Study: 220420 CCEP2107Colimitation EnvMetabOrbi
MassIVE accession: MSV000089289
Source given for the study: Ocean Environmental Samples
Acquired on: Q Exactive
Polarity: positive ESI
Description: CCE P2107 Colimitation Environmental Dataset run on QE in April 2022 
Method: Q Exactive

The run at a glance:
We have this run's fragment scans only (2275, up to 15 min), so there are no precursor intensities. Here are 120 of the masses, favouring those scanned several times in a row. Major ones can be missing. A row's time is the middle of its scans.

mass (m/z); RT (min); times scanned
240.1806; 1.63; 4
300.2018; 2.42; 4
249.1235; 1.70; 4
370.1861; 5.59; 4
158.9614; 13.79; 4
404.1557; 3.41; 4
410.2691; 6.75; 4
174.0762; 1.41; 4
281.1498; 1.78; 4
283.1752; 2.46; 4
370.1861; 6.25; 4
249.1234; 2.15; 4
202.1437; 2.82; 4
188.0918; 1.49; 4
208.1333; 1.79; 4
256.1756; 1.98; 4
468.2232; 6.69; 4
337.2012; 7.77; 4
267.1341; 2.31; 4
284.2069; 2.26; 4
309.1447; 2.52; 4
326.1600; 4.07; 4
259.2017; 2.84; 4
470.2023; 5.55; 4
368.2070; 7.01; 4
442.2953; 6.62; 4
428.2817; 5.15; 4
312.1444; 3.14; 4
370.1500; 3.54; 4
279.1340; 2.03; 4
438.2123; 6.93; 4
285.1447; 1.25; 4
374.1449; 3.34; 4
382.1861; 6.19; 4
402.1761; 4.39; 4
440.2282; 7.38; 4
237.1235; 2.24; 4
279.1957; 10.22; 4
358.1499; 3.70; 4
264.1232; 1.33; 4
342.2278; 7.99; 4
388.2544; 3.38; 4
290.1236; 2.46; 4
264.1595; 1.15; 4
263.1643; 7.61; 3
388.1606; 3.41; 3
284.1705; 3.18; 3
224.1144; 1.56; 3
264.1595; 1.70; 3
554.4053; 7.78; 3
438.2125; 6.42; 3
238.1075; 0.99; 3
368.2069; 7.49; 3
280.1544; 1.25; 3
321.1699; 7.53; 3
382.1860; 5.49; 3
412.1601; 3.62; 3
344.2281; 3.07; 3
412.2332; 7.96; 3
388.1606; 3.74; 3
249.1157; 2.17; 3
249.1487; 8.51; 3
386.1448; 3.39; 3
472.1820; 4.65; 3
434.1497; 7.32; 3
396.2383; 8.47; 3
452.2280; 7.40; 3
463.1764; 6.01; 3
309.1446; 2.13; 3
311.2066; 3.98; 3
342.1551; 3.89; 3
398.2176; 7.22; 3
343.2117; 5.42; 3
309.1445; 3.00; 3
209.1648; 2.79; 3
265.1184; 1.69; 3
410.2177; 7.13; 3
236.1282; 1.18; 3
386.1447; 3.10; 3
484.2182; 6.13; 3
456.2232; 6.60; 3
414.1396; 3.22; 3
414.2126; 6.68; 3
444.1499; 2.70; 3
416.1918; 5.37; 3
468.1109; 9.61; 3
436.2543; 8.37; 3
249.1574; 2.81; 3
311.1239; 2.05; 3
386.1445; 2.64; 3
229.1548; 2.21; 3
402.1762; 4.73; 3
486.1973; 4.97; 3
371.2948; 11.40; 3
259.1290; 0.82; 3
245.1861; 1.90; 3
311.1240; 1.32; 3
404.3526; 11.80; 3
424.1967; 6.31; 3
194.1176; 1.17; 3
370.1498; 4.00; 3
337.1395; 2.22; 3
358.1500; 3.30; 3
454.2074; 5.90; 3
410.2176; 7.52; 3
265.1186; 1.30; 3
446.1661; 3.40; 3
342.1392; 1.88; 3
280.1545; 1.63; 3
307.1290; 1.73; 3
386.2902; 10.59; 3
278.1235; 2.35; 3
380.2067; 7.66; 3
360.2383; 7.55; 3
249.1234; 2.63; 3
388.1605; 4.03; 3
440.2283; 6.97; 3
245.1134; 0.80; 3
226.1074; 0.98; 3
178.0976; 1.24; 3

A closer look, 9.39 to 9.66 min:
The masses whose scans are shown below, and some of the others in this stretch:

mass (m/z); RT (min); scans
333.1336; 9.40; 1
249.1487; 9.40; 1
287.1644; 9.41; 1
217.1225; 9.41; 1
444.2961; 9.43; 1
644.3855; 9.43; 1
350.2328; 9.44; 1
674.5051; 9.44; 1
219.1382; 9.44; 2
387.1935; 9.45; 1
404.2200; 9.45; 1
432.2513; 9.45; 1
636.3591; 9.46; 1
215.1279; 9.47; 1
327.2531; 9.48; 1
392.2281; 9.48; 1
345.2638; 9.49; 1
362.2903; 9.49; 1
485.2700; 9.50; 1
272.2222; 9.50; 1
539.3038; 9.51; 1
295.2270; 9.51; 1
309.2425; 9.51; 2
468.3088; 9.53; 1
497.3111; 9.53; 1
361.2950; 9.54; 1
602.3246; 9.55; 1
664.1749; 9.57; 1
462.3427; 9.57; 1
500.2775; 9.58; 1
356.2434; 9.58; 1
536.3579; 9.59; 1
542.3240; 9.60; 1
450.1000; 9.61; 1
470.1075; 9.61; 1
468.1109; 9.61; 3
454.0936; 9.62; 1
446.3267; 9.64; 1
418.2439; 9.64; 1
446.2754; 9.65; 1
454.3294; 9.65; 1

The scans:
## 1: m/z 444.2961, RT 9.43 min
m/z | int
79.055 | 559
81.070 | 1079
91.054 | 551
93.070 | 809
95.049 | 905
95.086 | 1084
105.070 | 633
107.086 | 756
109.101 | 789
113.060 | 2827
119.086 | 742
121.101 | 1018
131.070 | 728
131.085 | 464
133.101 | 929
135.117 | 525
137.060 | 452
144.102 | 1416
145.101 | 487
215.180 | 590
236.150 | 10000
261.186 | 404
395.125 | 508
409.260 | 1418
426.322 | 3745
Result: Ion formula probably C23H42NO7+. Estimated probability 0.72.
Peak assignments: m/z 79.055 C6H7+; m/z 81.070 C6H9+; m/z 91.054 C7H7+; m/z 93.070 C7H9+; m/z 95.049 C6H7O+; m/z 95.086 C7H11+; m/z 105.070 C8H9+; m/z 107.086 C8H11+; m/z 109.101 C8H13+; m/z 113.060 C6H9O2+; m/z 119.086 C9H11+; m/z 121.101 C9H13+; m/z 131.070 C6H11O3+; m/z 131.085 C10H11+; m/z 133.101 C10H13+; m/z 135.117 C10H15+; m/z 137.060 C8H9O2+; m/z 145.101 C11H13+; m/z 215.180 C16H23+; m/z 236.150 C10H22NO5+; m/z 409.260 C23H37O6+ (H2O + NH3 lost)

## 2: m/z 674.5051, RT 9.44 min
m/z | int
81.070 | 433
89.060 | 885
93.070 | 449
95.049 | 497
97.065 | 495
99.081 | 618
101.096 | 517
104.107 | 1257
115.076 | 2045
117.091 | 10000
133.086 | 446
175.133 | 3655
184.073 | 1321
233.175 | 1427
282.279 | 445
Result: Likely PPG (11), CC(O)COC(C)COC(C)COC(C)COC(C)COC(C)COC(C)COC(C)COC(C)COC(C)COC(C)CO or a close isomer (C33H68O12, [M+NH4]+). Estimated probability 0.81.
Peak assignments: m/z 81.070 C6H9+; m/z 89.060 C4H9O2+; m/z 93.070 C7H9+; m/z 95.049 C6H7O+; m/z 97.065 C6H9O+; m/z 99.081 C6H11O+; m/z 101.096 C6H13O+; m/z 115.076 C6H11O2+; m/z 117.091 C6H13O2+; m/z 133.086 C6H13O3+; m/z 175.133 C9H19O3+; m/z 233.175 C12H25O4+; m/z 282.279 C18H36NO+
Ranked candidates for C33H68O12 [M+NH4]+: PPG (11), CC(O)COC(C)COC(C)COC(C)COC(C)COC(C)COC(C)COC(C)COC(C)COC(C)COC(C)CO 42%; none of these 58%

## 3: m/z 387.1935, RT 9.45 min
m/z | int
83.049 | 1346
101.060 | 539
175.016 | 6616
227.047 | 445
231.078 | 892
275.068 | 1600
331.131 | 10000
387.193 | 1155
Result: C21H27N2O5+; most likely C21H26N2O5 as [M+H]+. No structure assigned.

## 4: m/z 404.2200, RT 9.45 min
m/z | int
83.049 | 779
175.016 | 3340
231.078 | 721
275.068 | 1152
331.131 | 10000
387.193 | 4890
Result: Comes out with scan 3, and together they fit one molecule, C21H26N2O5, as [M+H]+ there and [M+NH4]+ here. Going by this scan only: Reads as metal adduct ion. Estimated probability 0.57.

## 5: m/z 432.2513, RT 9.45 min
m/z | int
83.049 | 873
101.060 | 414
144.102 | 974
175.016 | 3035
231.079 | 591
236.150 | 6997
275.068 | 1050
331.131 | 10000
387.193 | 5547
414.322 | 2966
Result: Formula candidates: C21H39NO6P+, score 0.24. Precursor loses C2H7N to 387.193. By mass alone: 144.102 C7H14NO2+, 83.049 C5H7O+.

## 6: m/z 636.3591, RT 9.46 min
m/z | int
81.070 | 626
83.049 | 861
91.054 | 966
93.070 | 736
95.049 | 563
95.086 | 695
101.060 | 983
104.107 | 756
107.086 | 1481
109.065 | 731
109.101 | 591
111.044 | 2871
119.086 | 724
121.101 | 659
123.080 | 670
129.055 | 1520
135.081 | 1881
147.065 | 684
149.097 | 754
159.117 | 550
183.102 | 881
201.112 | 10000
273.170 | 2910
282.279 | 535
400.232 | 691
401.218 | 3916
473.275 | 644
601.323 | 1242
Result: C30H54NO13+; most likely C30H50O13 as [M+NH4]+. No structure assigned. Estimated probability 0.96.
Peak assignments: m/z 81.070 C6H9+; m/z 83.049 C5H7O+; m/z 91.054 C7H7+; m/z 93.070 C7H9+; m/z 95.049 C6H7O+; m/z 95.086 C7H11+; m/z 101.060 C5H9O2+; m/z 107.086 C8H11+; m/z 109.065 C7H9O+; m/z 109.101 C8H13+; m/z 111.044 C6H7O2+; m/z 119.086 C9H11+; m/z 121.101 C9H13+; m/z 123.080 C8H11O+; m/z 129.055 C6H9O3+; m/z 135.081 C9H11O+; m/z 147.065 C6H11O4+; m/z 149.097 C10H13O+; m/z 159.117 C12H15+; m/z 183.102 C10H15O3+; m/z 201.112 C10H17O4+; m/z 273.170 C14H25O5+; m/z 282.279 C18H36NO+; m/z 401.218 C20H33O8+; m/z 473.275 C24H41O9+; m/z 601.323 C30H49O12+ (H2O + NH3 lost)

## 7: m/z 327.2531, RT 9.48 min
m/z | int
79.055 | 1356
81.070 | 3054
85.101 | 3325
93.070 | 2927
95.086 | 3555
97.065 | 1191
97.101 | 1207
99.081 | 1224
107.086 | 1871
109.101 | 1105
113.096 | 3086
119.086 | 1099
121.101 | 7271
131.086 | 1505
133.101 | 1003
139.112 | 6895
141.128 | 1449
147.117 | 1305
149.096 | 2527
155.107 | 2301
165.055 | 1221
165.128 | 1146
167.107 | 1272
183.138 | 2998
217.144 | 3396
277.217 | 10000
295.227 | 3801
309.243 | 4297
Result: C19H35O4+; most likely C19H34O4 as [M+H]+. No structure assigned. Estimated probability 0.95. Class: Fatty Acyls.
Peak assignments: m/z 79.055 C6H7+; m/z 81.070 C6H9+; m/z 85.101 C6H13+; m/z 93.070 C7H9+; m/z 95.086 C7H11+; m/z 97.065 C6H9O+; m/z 97.101 C7H13+; m/z 99.081 C6H11O+; m/z 107.086 C8H11+; m/z 109.101 C8H13+; m/z 113.096 C7H13O+; m/z 119.086 C9H11+; m/z 121.101 C9H13+; m/z 131.086 C10H11+; m/z 133.101 C10H13+; m/z 139.112 C9H15O+; m/z 141.128 C9H17O+; m/z 147.117 C11H15+; m/z 149.096 C10H13O+; m/z 155.107 C9H15O2+; m/z 165.128 C11H17O+; m/z 167.107 C10H15O2+; m/z 183.138 C11H19O2+; m/z 217.144 C11H21O4+; m/z 277.217 C18H29O2+; m/z 295.227 C18H31O3+ (CH4O lost); m/z 309.243 C19H33O3+ (H2O lost)

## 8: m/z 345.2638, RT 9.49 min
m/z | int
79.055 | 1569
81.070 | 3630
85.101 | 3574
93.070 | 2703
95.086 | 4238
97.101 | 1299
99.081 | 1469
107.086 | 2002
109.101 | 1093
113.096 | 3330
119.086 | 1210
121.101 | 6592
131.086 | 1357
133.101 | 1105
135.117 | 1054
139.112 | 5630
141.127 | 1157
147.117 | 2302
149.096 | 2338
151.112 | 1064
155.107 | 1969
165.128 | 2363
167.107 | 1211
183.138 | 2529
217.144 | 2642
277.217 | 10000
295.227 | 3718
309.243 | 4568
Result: A weak lead: FA 18:1;O3 methyl ester, C19H36O5, [M+H]+. Estimated probability 0.54.
Peak assignments: m/z 79.055 C6H7+; m/z 81.070 C6H9+; m/z 85.101 C6H13+; m/z 93.070 C7H9+; m/z 95.086 C7H11+; m/z 97.101 C7H13+; m/z 99.081 C6H11O+; m/z 107.086 C8H11+; m/z 109.101 C8H13+; m/z 113.096 C7H13O+; m/z 119.086 C9H11+; m/z 121.101 C9H13+; m/z 131.086 C10H11+; m/z 133.101 C10H13+; m/z 135.117 C10H15+; m/z 139.112 C9H15O+; m/z 141.127 C9H17O+; m/z 147.117 C11H15+; m/z 149.096 C10H13O+; m/z 151.112 C10H15O+; m/z 155.107 C9H15O2+; m/z 165.128 C11H17O+; m/z 167.107 C10H15O2+; m/z 183.138 C11H19O2+; m/z 217.144 C11H21O4+; m/z 277.217 C18H29O2+; m/z 295.227 C18H31O3+; m/z 309.243 C19H33O3+ (2 H2O lost)

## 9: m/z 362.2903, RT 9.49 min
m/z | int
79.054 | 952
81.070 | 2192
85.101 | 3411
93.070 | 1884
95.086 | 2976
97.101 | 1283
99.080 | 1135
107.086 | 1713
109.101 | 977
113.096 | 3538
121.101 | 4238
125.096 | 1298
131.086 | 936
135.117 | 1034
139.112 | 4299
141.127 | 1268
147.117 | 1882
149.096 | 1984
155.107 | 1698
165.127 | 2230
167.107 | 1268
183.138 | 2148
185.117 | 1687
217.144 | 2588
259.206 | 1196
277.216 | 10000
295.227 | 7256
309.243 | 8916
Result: Elutes with scan 8, and together they fit one molecule, C19H36O5, as [M+H]+ there and [M+NH4]+ here. A weak lead: FA 18:1;O3 methyl ester, C19H36O5, [M+NH4]+. Estimated probability 0.56.
Peak assignments: m/z 79.054 C6H7+; m/z 81.070 C6H9+; m/z 85.101 C6H13+; m/z 93.070 C7H9+; m/z 95.086 C7H11+; m/z 97.101 C7H13+; m/z 99.080 C6H11O+; m/z 107.086 C8H11+; m/z 109.101 C8H13+; m/z 113.096 C7H13O+; m/z 121.101 C9H13+; m/z 125.096 C8H13O+; m/z 131.086 C10H11+; m/z 135.117 C10H15+; m/z 139.112 C9H15O+; m/z 141.127 C9H17O+; m/z 147.117 C11H15+; m/z 149.096 C10H13O+; m/z 155.107 C9H15O2+; m/z 165.127 C11H17O+; m/z 167.107 C10H15O2+; m/z 183.138 C11H19O2+; m/z 185.117 C10H17O3+; m/z 217.144 C11H21O4+; m/z 259.206 C18H27O+; m/z 277.216 C18H29O2+; m/z 295.227 C18H31O3+; m/z 309.243 C19H33O3+ (2 H2O + NH3 lost)

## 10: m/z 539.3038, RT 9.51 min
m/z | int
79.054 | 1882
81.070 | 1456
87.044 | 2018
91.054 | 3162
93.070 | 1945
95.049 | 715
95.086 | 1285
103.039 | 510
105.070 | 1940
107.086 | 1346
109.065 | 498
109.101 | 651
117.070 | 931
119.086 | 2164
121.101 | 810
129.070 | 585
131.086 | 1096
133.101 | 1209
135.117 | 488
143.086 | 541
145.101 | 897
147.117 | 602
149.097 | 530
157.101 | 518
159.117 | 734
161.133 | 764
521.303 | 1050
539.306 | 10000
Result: Formula candidates: C29H47O7S+, score 0.79. If right, neutral C29H46O7S, [M+H]+. Assuming C29H47O7S+: assigned ions: 161.133 C12H17+, 159.117 C12H15+, 157.101 C12H13+, 149.097 C10H13O+, 147.117 C11H15+, 145.101 C11H13+, 143.086 C11H11+, 135.117 C10H15+, 133.101 C10H13+, 131.086 C10H11+, 129.070 C10H9+, 121.101 C9H13+, 119.086 C9H11+, 117.070 C9H9+, 109.101 C8H13+, 109.065 C7H9O+, 107.086 C8H11+, 105.070 C8H9+, 103.039 C4H7O3+, 95.086 C7H11+, 95.049 C6H7O+, 93.070 C7H9+, 91.054 C7H7+, 87.044 C4H7O2+, 81.070 C6H9+, 79.054 C6H7+.

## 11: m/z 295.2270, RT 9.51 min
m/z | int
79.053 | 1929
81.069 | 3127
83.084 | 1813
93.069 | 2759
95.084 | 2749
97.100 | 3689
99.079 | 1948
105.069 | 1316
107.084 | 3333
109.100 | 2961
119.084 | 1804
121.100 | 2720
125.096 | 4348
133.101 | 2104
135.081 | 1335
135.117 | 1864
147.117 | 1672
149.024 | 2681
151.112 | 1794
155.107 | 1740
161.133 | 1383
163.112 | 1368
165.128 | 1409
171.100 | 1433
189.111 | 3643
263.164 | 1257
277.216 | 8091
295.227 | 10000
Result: Precursor loses H2O to 277.216. By mass alone: 165.128 C11H17O+, 163.112 C11H15O+, 161.133 C12H17+, 155.107 C9H15O2+, 151.112 C10H15O+, 147.117 C11H15+, 135.117 C10H15+, 135.081 C9H11O+, 133.101 C10H13+, 125.096 C8H13O+.

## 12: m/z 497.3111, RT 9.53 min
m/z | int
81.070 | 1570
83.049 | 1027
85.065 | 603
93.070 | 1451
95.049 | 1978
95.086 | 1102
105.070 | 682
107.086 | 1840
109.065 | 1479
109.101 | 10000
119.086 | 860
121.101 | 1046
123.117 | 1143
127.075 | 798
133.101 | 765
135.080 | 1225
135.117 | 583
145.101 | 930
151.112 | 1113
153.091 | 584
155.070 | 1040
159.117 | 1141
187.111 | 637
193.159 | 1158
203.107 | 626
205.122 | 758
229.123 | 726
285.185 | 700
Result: C27H45O8+; most likely C27H44O8 as [M+H]+. No structure assigned. Estimated probability 0.85.
Peak assignments: m/z 81.070 C6H9+; m/z 83.049 C5H7O+; m/z 85.065 C5H9O+; m/z 93.070 C7H9+; m/z 95.049 C6H7O+; m/z 95.086 C7H11+; m/z 105.070 C8H9+; m/z 107.086 C8H11+; m/z 109.065 C7H9O+; m/z 109.101 C8H13+; m/z 119.086 C9H11+; m/z 121.101 C9H13+; m/z 123.117 C9H15+; m/z 127.075 C7H11O2+; m/z 133.101 C10H13+; m/z 135.080 C9H11O+; m/z 135.117 C10H15+; m/z 145.101 C11H13+; m/z 151.112 C10H15O+; m/z 153.091 C9H13O2+; m/z 155.070 C8H11O3+; m/z 159.117 C12H15+; m/z 187.111 C13H15O+; m/z 193.159 C13H21O+; m/z 203.107 C13H15O2+; m/z 205.122 C13H17O2+; m/z 229.123 C15H17O2+

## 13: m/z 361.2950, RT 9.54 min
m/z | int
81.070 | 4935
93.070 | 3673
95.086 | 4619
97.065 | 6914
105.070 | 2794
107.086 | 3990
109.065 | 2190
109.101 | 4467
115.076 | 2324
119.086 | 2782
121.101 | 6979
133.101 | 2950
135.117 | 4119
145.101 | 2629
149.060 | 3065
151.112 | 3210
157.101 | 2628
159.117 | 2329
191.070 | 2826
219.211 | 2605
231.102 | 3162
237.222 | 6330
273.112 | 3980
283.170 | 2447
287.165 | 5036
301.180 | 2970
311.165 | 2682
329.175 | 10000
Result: Ion formula probably C20H41O5+. Estimated probability 0.75.
Peak assignments: m/z 81.070 C6H9+; m/z 93.070 C7H9+; m/z 95.086 C7H11+; m/z 97.065 C6H9O+; m/z 105.070 C8H9+; m/z 107.086 C8H11+; m/z 109.065 C7H9O+; m/z 109.101 C8H13+; m/z 115.076 C6H11O2+; m/z 119.086 C9H11+; m/z 121.101 C9H13+; m/z 133.101 C10H13+; m/z 135.117 C10H15+; m/z 145.101 C11H13+; m/z 151.112 C10H15O+; m/z 157.101 C12H13+; m/z 159.117 C12H15+

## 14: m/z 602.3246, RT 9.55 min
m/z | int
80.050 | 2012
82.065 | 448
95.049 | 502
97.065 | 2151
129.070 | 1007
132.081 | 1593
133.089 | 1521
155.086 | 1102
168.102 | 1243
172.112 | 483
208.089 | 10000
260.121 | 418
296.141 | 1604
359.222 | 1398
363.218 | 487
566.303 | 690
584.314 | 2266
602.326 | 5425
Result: Formula candidates: C33H49NO7P+, score 0.87. If right, neutral C33H48NO7P, [M+H]+. Assuming C33H49NO7P+: peaks explained: 584.314 C33H47NO6P+, 566.303 C33H45NO5P+, 359.222 C22H31O4+, 296.141 C15H23NO3P+, 172.112 C12H14N+, 168.102 C9H14NO2+, 155.086 C12H11+, 132.081 C9H10N+, 129.070 C10H9+, 97.065 C6H9O+, 95.049 C6H7O+, 82.065 C5H8N+, 80.050 C5H6N+. Precursor loses H2O to 584.314.

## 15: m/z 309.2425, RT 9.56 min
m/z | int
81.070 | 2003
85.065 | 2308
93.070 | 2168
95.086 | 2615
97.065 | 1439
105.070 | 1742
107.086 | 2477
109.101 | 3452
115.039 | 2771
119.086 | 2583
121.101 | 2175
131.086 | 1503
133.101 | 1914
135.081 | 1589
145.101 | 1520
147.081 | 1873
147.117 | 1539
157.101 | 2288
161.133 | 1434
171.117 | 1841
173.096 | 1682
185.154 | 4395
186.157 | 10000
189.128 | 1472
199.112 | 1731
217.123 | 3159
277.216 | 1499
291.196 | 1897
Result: Elutes with scan 8, and together they fit one molecule, C19H36O5, as [M+H]+ there and [M+H-2H2O]+ here. The ion is then C19H33O3+.
Peak assignments: m/z 81.070 C6H9+; m/z 85.065 C5H9O+; m/z 93.070 C7H9+; m/z 95.086 C7H11+; m/z 97.065 C6H9O+; m/z 105.070 C8H9+; m/z 107.086 C8H11+; m/z 109.101 C8H13+; m/z 115.039 C5H7O3+; m/z 119.086 C9H11+; m/z 121.101 C9H13+; m/z 131.086 C10H11+; m/z 133.101 C10H13+; m/z 135.081 C9H11O+; m/z 145.101 C11H13+; m/z 147.081 C10H11O+; m/z 147.117 C11H15+; m/z 157.101 C12H13+; m/z 161.133 C12H17+; m/z 185.154 C11H21O2+; m/z 277.216 C18H29O2+ (CH4O lost)

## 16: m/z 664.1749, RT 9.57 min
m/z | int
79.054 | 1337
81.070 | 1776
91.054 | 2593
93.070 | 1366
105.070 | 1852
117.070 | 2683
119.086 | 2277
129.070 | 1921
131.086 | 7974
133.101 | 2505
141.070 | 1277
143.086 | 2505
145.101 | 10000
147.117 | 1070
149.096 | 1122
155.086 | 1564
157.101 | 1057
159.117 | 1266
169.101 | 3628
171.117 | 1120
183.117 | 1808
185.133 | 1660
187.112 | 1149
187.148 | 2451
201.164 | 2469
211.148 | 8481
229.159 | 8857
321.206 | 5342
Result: By mass alone: 171.117 C13H15+, 169.101 C13H13+, 159.117 C12H15+, 157.101 C12H13+, 155.086 C12H11+, 149.096 C10H13O+, 147.117 C11H15+, 145.101 C11H13+, 143.086 C11H11+, 141.070 C11H9+, 133.101 C10H13+, 131.086 C10H11+, 129.070 C10H9+, 119.086 C9H11+, 117.070 C9H9+, 105.070 C8H9+, 93.070 C7H9+, 91.054 C7H7+, 81.070 C6H9+, 79.054 C6H7+. Commonly read as 91.054 (benzyl or tropylium), though other structures fit.

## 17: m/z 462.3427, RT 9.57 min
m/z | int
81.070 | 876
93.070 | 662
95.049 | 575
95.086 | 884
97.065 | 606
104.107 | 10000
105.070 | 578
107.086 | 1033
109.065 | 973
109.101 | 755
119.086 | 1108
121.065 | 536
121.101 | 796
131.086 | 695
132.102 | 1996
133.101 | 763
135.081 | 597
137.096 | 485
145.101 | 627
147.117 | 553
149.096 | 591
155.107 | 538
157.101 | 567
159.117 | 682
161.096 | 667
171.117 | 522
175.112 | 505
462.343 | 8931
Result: [M+H]+ of C24H47NO7; a weak lead is LDGCC 14:0, CCCCCCCCCCCCCC(=O)OCC(O)COC(OCC[N+](C)(C)C)C(=O)[O-] or something close to it. Estimated probability 0.63.
Peak assignments: m/z 81.070 C6H9+; m/z 93.070 C7H9+; m/z 95.049 C6H7O+; m/z 95.086 C7H11+; m/z 97.065 C6H9O+; m/z 104.107 C5H14NO+; m/z 105.070 C8H9+; m/z 107.086 C8H11+; m/z 109.065 C7H9O+; m/z 109.101 C8H13+; m/z 119.086 C9H11+; m/z 121.065 C8H9O+; m/z 121.101 C9H13+; m/z 131.086 C10H11+; m/z 132.102 C6H14NO2+; m/z 133.101 C10H13+; m/z 135.081 C9H11O+; m/z 137.096 C9H13O+; m/z 145.101 C11H13+; m/z 147.117 C11H15+; m/z 149.096 C10H13O+; m/z 155.107 C9H15O2+; m/z 157.101 C12H13+; m/z 159.117 C12H15+; m/z 161.096 C11H13O+; m/z 171.117 C13H15+; m/z 175.112 C12H15O+; m/z 462.343 C24H48NO7+ precursor
Ranked candidates for C24H47NO7 [M+H]+: LDGCC 14:0, CCCCCCCCCCCCCC(=O)OCC(O)COC(OCC[N+](C)(C)C)C(=O)[O-] 42%; none of these 58%

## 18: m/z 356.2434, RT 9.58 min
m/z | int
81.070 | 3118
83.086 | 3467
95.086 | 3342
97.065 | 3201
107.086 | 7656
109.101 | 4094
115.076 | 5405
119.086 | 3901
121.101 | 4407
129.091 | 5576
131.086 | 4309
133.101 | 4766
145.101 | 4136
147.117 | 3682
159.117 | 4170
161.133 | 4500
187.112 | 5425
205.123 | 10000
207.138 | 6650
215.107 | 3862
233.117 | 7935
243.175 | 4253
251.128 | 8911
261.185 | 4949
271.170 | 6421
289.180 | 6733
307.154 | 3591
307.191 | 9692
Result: Likely calcium adduct ion: CaC14H37N4O2Na+. Estimated probability 0.50.

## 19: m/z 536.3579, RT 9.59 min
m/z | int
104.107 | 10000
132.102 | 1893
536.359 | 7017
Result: Likely LDGCC 20:5, CCC=CCC=CCC=CCC=CCC=CCCCC(=O)OCC(O)COC(OCC[N+](C)(C)C)C(=O)[O-] or a close isomer (C30H49NO7, [M+H]+). A better scan would help confirm this. Estimated probability 0.77.
Peak assignments: m/z 104.107 C5H14NO+; m/z 132.102 C6H14NO2+; m/z 536.359 C30H50NO7+ precursor
Ranked candidates for C30H49NO7 [M+H]+: LDGCC 20:5, CCC=CCC=CCC=CCC=CCC=CCCCC(=O)OCC(O)COC(OCC[N+](C)(C)C)C(=O)[O-] 23%; none of these 77%

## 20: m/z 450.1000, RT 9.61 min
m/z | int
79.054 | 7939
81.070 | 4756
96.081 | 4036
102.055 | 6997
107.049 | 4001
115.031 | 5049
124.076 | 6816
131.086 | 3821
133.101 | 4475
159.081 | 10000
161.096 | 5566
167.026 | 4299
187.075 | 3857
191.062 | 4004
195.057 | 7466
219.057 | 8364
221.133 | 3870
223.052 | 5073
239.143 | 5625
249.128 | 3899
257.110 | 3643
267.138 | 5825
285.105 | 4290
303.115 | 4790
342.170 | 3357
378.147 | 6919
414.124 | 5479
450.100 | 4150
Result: Precursor loses HCl to 414.124. By mass alone: 133.101 C10H13+, 131.086 C10H11+, 124.076 C7H10NO+, 107.049 C7H7O+, 102.055 C4H8NO2+, 96.081 C6H10N+, 81.070 C6H9+, 79.054 C6H7+.

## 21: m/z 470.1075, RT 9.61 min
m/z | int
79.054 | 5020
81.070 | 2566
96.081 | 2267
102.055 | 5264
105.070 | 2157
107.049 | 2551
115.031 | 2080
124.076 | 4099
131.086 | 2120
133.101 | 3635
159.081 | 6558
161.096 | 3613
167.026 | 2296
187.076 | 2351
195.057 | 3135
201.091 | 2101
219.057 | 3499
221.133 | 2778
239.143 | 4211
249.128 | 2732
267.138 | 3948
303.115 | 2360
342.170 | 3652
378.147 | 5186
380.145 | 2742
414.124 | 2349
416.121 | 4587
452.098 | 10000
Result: Precursor loses H2O to 452.098. By mass alone: 133.101 C10H13+, 131.086 C10H11+, 124.076 C7H10NO+, 107.049 C7H7O+, 105.070 C8H9+, 102.055 C4H8NO2+, 96.081 C6H10N+, 81.070 C6H9+, 79.054 C6H7+.

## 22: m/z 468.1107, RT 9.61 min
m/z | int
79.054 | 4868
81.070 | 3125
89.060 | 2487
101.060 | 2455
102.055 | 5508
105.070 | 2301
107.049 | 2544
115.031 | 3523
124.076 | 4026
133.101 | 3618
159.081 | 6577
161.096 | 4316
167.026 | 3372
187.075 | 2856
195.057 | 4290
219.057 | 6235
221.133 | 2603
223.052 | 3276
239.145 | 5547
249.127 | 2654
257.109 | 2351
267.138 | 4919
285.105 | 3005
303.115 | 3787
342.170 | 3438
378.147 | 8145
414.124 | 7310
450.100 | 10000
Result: Precursor loses H2O to 450.100. By mass alone: 133.101 C10H13+, 124.076 C7H10NO+, 107.049 C7H7O+, 105.070 C8H9+, 102.055 C4H8NO2+, 101.060 C5H9O2+, 89.060 C4H9O2+, 81.070 C6H9+, 79.054 C6H7+. Commonly read as 89.060 (polyethylene glycol unit), though other structures fit.

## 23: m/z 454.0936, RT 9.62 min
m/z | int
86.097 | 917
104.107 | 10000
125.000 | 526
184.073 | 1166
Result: Formula candidates: C18H25KNO8S+, score 0.20. By mass alone: 104.107 C5H14NO+, 86.097 C5H12N+. Commonly read as 104.107 (choline), though other structures fit.

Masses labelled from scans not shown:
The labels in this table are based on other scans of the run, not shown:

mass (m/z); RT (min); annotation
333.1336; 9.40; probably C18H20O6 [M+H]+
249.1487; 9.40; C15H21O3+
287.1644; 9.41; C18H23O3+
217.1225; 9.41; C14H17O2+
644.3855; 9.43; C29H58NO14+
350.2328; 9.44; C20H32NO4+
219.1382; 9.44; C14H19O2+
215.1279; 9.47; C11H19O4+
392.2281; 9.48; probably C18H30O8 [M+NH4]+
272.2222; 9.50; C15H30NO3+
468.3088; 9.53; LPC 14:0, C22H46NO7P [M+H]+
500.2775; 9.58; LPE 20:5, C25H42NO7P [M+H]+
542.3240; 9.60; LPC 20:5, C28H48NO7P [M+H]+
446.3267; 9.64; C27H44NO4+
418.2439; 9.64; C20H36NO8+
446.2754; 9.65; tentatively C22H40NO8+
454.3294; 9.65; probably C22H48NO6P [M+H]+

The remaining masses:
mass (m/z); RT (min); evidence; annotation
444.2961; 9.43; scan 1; tentatively C23H42NO7+
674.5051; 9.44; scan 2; likely PPG (11) or an isomer, C33H68O12 [M+NH4]+, usually a lab contaminant
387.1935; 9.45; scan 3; probably C21H26N2O5 [M+H]+
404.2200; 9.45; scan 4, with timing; probably [M+NH4]+ of the molecule that gives 387.1935 (C21H26N2O5)
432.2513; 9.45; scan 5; unassigned
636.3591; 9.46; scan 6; probably C30H50O13 [M+NH4]+
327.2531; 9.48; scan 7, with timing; probably [M+H-H2O]+ of the molecule that gives 345.2638 (tentatively FA 18:1;O3 methyl ester)
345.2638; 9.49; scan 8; tentatively FA 18:1;O3 methyl ester, C19H36O5 [M+H]+
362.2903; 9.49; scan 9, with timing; probably [M+NH4]+ of the molecule that gives 345.2638 (tentatively FA 18:1;O3 methyl ester)
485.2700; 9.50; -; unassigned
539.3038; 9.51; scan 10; unassigned
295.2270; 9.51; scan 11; unassigned
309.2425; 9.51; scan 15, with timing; probably [M+H-2H2O]+ of the molecule that gives 345.2638 (tentatively FA 18:1;O3 methyl ester)
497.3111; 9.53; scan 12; probably C27H44O8 [M+H]+
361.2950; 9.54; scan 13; tentatively C20H41O5+
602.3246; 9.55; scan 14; unassigned
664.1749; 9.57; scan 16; unassigned
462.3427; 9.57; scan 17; tentatively LDGCC 14:0 or an isomer, C24H47NO7 [M+H]+
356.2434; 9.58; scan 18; probably a calcium adduct ion
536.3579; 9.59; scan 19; likely LDGCC 20:5 or an isomer, C30H49NO7 [M+H]+
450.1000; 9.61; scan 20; unassigned
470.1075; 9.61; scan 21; unassigned
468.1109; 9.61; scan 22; unassigned
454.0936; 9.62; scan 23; unassigned

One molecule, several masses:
- At 9.45 min, 2 masses probably come from one molecule, C21H26N2O5: 387.1935 [M+H]+ and 404.2200 [M+NH4]+.
- At 9.49 min, 4 masses probably come from one molecule, tentatively FA 18:1;O3 methyl ester (C19H36O5): 345.2638 [M+H]+, 362.2903 [M+NH4]+, 327.2531 [M+H-H2O]+ and 309.2425 [M+H-2H2O]+.